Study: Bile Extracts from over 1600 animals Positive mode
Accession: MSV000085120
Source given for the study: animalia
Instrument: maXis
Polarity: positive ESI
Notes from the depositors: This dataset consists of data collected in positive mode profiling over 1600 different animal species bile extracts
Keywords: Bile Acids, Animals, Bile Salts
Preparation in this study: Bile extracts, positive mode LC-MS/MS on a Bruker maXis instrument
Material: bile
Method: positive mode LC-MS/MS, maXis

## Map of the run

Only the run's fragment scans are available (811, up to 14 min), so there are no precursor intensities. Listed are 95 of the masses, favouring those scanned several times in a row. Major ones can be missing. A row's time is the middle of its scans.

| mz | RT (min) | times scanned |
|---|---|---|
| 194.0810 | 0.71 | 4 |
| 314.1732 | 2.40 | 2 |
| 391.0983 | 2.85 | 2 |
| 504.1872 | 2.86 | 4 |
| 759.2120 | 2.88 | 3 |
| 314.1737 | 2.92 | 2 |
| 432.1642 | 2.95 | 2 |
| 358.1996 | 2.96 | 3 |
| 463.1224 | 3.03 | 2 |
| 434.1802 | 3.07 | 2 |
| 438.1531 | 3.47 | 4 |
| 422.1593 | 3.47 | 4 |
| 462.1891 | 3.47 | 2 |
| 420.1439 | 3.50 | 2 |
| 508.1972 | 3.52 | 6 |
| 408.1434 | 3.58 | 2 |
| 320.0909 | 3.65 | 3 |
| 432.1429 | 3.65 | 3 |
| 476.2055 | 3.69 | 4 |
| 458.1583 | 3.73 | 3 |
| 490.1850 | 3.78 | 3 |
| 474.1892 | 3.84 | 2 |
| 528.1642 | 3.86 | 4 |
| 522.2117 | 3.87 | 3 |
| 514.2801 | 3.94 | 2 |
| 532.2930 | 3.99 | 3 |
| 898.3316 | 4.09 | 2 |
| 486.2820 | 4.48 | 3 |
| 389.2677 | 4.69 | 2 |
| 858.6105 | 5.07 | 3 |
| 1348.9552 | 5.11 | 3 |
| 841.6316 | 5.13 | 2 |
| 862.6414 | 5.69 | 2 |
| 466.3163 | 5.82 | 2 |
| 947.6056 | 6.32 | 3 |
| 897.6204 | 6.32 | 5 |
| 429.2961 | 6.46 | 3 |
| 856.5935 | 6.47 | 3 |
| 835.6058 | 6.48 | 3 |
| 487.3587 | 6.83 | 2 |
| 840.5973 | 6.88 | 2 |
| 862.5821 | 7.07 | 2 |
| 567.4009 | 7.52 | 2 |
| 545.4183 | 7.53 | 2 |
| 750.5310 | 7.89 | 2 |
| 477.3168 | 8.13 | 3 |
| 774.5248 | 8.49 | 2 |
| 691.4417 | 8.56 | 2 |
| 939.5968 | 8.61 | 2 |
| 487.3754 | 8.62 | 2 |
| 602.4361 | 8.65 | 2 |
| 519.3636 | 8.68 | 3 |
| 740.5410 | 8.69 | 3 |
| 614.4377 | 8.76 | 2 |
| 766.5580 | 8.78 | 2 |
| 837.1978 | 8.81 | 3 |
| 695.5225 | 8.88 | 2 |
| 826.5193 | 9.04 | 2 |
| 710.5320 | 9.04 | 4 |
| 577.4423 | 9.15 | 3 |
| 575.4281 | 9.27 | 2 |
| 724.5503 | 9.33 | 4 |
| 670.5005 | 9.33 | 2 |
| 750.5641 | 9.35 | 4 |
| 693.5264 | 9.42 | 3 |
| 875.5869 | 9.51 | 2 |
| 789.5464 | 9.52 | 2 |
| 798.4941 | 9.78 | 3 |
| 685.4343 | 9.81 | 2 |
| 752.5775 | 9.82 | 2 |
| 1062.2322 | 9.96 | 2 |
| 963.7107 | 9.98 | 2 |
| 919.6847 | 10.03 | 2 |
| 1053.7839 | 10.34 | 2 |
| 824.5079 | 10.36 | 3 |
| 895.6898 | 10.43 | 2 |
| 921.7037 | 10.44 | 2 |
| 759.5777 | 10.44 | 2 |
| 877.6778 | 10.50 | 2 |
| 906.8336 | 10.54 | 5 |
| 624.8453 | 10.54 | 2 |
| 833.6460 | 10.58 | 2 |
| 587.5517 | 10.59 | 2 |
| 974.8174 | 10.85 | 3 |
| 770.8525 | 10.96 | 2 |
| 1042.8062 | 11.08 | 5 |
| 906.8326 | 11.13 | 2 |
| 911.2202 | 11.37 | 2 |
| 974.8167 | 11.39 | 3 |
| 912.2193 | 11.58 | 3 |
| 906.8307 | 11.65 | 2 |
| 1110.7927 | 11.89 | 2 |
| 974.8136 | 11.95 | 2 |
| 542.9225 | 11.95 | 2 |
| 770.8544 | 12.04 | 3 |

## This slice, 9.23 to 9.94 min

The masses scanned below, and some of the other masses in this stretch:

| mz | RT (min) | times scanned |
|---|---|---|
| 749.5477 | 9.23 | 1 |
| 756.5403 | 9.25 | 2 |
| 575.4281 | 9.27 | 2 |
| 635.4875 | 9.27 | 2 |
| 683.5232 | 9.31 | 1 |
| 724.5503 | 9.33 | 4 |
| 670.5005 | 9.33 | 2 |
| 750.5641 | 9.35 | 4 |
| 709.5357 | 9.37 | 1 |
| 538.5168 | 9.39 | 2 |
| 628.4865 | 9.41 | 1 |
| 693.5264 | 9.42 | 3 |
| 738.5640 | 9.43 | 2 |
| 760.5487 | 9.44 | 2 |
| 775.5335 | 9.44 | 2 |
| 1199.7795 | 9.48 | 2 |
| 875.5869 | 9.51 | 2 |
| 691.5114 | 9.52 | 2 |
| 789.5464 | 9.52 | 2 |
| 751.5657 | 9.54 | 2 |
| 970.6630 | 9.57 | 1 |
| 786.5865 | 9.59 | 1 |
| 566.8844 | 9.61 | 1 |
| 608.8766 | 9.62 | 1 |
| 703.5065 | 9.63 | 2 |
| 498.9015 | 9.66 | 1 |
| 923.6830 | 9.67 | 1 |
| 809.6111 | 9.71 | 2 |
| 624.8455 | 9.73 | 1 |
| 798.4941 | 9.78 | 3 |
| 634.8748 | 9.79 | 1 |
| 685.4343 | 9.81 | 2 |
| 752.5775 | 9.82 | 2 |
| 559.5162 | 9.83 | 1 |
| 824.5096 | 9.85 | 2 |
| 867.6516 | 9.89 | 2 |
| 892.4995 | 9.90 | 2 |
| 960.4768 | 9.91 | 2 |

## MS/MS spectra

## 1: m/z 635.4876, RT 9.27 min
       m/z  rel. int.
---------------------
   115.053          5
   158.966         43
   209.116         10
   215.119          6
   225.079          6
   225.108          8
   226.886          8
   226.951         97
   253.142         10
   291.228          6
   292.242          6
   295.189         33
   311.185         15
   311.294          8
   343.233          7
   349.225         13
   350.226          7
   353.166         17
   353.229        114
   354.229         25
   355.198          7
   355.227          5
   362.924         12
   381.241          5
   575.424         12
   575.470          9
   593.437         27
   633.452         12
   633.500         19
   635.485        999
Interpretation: Ion formula probably C36H68NaO7+. A better scan would help confirm this.

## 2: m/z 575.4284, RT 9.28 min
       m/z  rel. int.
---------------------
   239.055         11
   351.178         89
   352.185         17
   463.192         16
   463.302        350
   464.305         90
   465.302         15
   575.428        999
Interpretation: Likely formula C33H60O6 ([M+Na]+, ion C33H60NaO6+). Estimated probability 0.77.
Candidates for C33H60O6 [M+Na]+, with the chance of each: tris(2-ethylhexyl) cyclohexane-1,2,4-tricarboxylate, CCCCC(CC)COC(=O)C1CCC(C(=O)OCC(CC)CCCC)C(C(=O)OCC(CC)CCCC)C1: 30% | tris(2-ethylhexyl) cyclohexane-1,3,5-tricarboxylate, CCCCC(CC)COC(=O)C1CC(C(=O)OCC(CC)CCCC)CC(C(=O)OCC(CC)CCCC)C1: 10% | tris(2-ethylhexyl) cyclohexane-1,2,3-tricarboxylate, CCCCC(CC)COC(=O)C1CCCC(C(=O)OCC(CC)CCCC)C1C(=O)OCC(CC)CCCC: 4% | tris(6-methylheptyl) cyclohexane-1,2,4-tricarboxylate, CC(C)CCCCCOC(=O)C1CCC(C(=O)OCCCCCC(C)C)C(C(=O)OCCCCCC(C)C)C1: 3% | none of these: 53%
Peak formulas, by exact mass: 575.428: precursor | 463.302: C25H44NaO6+ | 351.178: C17H28NaO6+

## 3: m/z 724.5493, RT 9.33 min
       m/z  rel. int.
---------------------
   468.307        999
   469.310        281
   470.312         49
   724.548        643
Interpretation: Likely formula C43H75NO6 ([M+Na]+, ion C43H75NNaO6+). Estimated probability 0.78.
Candidates for C43H75NO6 [M+Na]+, with the chance of each: CCCCCCCCCCCCCCCC(=O)OC1CCC2(C)C(CCC3C2CC(O)C2(C)C(C(C)CCC(=O)NCCC(=O)O)CCC32)C1 (in silico): 16% | none of these: 84%
Peak formulas, by exact mass: 724.548: precursor | 468.307: C27H43NNaO4+

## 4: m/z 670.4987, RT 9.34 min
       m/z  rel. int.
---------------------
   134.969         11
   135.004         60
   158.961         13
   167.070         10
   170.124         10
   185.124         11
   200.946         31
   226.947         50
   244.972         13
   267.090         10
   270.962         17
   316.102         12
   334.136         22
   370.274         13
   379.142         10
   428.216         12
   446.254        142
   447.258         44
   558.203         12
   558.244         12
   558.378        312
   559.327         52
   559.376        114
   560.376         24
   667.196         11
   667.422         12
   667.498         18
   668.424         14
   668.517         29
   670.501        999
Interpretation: Ion formula probably C39H69NNaO6+. This ion alone may not settle the call. Estimated probability 0.55.
Peak formulas, by exact mass: 670.501: precursor | 558.378: C31H53NNaO6+ | 446.254: C23H37NNaO6+ | 135.004: C5H4NaO3+

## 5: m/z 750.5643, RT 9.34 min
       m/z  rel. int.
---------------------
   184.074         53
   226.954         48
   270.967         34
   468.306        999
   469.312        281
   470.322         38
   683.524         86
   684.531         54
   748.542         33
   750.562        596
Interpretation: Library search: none. Ranked ion formulas (unconfirmed): C40H81NO9P+, score 0.25.

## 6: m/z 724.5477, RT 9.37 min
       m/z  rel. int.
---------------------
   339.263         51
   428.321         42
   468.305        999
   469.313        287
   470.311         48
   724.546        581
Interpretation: Likely formula C43H75NO6 ([M+Na]+, ion C43H75NNaO6+). A better scan would help confirm this. Estimated probability 0.73.
Candidates for C43H75NO6 [M+Na]+, with the chance of each: CCCCCCCCCCCCCCCC(=O)OC1CCC2(C)C(CCC3C2CC(O)C2(C)C(C(C)CCC(=O)NCCC(=O)O)CCC32)C1 (in silico): 12% | none of these: 88%
Peak formulas, by exact mass: 724.546: precursor | 468.305: C27H43NNaO4+ | 428.321: C27H42NO3+ | 339.263: C22H36NaO+

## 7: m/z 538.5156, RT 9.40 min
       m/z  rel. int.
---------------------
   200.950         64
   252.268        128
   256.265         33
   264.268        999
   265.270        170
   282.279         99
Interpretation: Level 3: Cer 18:1;O2/16:0 | C34H67NO3 | [M+H]+.
Peak formulas, by exact mass: 282.279: C18H36NO+ | 264.268: C18H34N+ | 252.268: C17H34N+

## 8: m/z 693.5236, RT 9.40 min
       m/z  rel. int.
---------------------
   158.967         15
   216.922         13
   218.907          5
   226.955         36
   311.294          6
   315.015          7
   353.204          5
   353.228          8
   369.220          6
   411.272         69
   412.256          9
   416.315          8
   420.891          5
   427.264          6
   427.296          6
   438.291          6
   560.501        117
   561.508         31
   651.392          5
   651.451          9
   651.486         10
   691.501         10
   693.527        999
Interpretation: Likely inorganic or metal-containing ion. Estimated probability 0.80.

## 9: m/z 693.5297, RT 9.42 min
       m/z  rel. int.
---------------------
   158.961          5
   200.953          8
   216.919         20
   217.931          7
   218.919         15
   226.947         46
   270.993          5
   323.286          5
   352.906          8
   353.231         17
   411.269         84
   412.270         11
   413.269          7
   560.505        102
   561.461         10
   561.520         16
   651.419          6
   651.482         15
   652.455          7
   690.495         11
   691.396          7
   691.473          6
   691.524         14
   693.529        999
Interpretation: Likely inorganic or metal-containing ion. A better scan would help confirm this. Estimated probability 0.78.

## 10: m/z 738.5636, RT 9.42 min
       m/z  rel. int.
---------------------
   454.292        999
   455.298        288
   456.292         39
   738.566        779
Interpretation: Tentatively CCCCCCCCCCCCCCCCCC(=O)OC1CCC2(C)C(CCC3C2CC(O)C2(C)C(C(C)CCC(=O)NCC(=O)O)CCC32)C1 or a related isomer (C44H77NO6, [M+Na]+). Estimated probability 0.51.
Candidates for C44H77NO6 [M+Na]+, with the chance of each: CCCCCCCCCCCCCCCCCC(=O)OC1CCC2(C)C(CCC3C2CC(O)C2(C)C(C(C)CCC(=O)NCC(=O)O)CCC32)C1: 35% | CCCCCCCCCCCCCCCCCC(=O)OC1CCC2(C)C(C1)CC(O)C1C2CCC2(C)C(C(C)CCC(=O)NCC(=O)O)CCC12 (in silico): 6% | none of these: 59%
Peak formulas, by exact mass: 738.566: precursor | 454.292: C26H41NNaO4+

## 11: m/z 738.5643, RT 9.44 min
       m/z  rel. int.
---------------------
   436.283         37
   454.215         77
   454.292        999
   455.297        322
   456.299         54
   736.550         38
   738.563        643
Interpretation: Tentatively CCCCCCCCCCCCCCCCCC(=O)OC1CCC2(C)C(CCC3C2CC(O)C2(C)C(C(C)CCC(=O)NCC(=O)O)CCC32)C1 or a related isomer (C44H77NO6, [M+Na]+). Estimated probability 0.51. Likely class: Steroids and steroid derivatives.
Candidates for C44H77NO6 [M+Na]+, with the chance of each: CCCCCCCCCCCCCCCCCC(=O)OC1CCC2(C)C(CCC3C2CC(O)C2(C)C(C(C)CCC(=O)NCC(=O)O)CCC32)C1: 35% | CCCCCCCCCCCCCCCCCC(=O)OC1CCC2(C)C(C1)CC(O)C1C2CCC2(C)C(C(C)CCC(=O)NCC(=O)O)CCC12 (in silico): 6% | none of these: 59%
Peak formulas, by exact mass: 738.563: precursor | 454.292: C26H41NNaO4+

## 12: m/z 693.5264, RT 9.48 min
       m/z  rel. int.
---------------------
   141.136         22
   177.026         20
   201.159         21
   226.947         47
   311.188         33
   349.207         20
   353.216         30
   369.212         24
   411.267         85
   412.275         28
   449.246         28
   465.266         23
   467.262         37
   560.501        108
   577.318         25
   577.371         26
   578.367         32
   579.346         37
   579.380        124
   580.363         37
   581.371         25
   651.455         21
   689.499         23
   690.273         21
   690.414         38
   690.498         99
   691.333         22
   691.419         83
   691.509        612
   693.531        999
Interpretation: Likely inorganic or metal-containing ion. A better scan would help confirm this. Estimated probability 0.77.

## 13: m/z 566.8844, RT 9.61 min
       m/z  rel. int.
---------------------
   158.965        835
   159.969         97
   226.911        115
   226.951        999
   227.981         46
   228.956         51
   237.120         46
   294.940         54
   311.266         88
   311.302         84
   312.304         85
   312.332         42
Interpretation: Likely salt cluster ion. Estimated probability 0.80.

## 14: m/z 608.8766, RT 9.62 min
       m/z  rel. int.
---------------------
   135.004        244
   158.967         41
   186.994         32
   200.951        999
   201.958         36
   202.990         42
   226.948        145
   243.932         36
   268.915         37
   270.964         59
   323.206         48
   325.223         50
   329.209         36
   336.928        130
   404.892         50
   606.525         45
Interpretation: Likely inorganic or metal-containing ion. Estimated probability 0.80.

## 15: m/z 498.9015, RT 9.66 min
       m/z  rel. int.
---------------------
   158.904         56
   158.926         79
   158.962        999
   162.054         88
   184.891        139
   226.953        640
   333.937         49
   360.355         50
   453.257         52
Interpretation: Likely salt cluster ion. Estimated probability 0.80.

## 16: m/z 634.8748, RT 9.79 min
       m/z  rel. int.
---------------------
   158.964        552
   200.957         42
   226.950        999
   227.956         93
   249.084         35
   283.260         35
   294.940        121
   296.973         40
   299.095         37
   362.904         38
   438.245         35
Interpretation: Likely salt cluster ion. Estimated probability 0.80.

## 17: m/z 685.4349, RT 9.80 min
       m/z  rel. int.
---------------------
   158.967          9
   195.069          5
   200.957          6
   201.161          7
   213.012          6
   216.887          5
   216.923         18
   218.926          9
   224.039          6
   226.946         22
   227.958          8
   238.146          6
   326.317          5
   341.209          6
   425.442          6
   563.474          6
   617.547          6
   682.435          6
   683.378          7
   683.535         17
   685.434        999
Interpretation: Composition C42H63NaO4P+; not identified further. This ion alone may not settle the call.

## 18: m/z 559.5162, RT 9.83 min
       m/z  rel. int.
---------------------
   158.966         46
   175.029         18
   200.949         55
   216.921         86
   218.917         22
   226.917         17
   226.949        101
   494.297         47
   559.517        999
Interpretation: Likely inorganic or metal-containing ion. Estimated probability 0.80.

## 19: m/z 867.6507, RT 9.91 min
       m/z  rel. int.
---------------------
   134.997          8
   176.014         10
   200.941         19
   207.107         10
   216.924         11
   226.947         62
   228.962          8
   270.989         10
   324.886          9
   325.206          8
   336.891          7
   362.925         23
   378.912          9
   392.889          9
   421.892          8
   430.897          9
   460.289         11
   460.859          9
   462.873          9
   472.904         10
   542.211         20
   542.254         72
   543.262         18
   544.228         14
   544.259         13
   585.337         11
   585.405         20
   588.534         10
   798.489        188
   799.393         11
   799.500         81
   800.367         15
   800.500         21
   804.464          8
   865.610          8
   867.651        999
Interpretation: Ion formula probably C49H92N2O8P+. A better scan would help confirm this.

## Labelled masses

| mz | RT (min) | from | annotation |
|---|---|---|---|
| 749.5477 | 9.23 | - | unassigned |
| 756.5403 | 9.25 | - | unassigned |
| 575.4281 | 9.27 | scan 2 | probably C33H60O6 [M+Na]+ |
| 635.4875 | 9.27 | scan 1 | tentatively C36H68NaO7+ |
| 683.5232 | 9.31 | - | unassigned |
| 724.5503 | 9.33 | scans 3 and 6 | probably C43H75NO6 [M+Na]+ |
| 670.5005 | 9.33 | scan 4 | tentatively C39H69NNaO6+ |
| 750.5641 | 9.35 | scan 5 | unassigned |
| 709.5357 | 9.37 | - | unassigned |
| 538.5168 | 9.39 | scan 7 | Cer 18:1;O2/16:0, C34H67NO3 [M+H]+ |
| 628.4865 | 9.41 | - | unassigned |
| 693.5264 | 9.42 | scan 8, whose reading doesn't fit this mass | unassigned |
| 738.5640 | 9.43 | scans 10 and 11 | tentatively CCCCCCCCCCCCCCCCCC(=O)OC1CCC2(C)C(CCC3C2CC(O)C2(C)C(C(C)CCC(=O)NCC(=O)O)CCC32)C1 or an isomer, C44H77NO6 [M+Na]+ |
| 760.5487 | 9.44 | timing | probably [M+2Na-H]+ of the molecule that gives 738.5640 (C44H77NO6) |
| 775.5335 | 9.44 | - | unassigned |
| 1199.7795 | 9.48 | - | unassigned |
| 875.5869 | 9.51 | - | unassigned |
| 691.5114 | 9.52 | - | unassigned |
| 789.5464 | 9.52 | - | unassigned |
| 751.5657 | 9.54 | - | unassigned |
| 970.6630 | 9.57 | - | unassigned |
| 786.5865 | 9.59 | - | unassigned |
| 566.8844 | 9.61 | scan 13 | probably a salt cluster ion |
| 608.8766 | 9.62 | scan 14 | probably an inorganic or metal-containing ion |
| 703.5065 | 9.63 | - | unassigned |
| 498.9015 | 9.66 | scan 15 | probably a salt cluster ion |
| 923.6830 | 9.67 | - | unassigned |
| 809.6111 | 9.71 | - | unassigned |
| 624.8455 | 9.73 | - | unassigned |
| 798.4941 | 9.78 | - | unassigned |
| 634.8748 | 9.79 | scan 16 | probably a salt cluster ion |
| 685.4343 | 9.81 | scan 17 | probably C42H63NaO4P+ |
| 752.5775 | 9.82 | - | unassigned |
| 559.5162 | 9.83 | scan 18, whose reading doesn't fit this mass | unassigned |
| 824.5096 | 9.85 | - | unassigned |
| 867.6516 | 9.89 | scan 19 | tentatively C49H92N2O8P+ |
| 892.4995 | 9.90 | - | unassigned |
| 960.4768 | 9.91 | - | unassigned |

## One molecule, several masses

- At 9.43 min, 2 masses probably come from one molecule, tentatively CCCCCCCCCCCCCCCCCC(=O)OC1CCC2(C)C(CCC3C2CC(O)C2(C)C(C(C)CCC(=O)NCC(=O)O)CCC32)C1 or an isomer (C44H77NO6): 738.5640 [M+Na]+ and 760.5487 [M+2Na-H]+.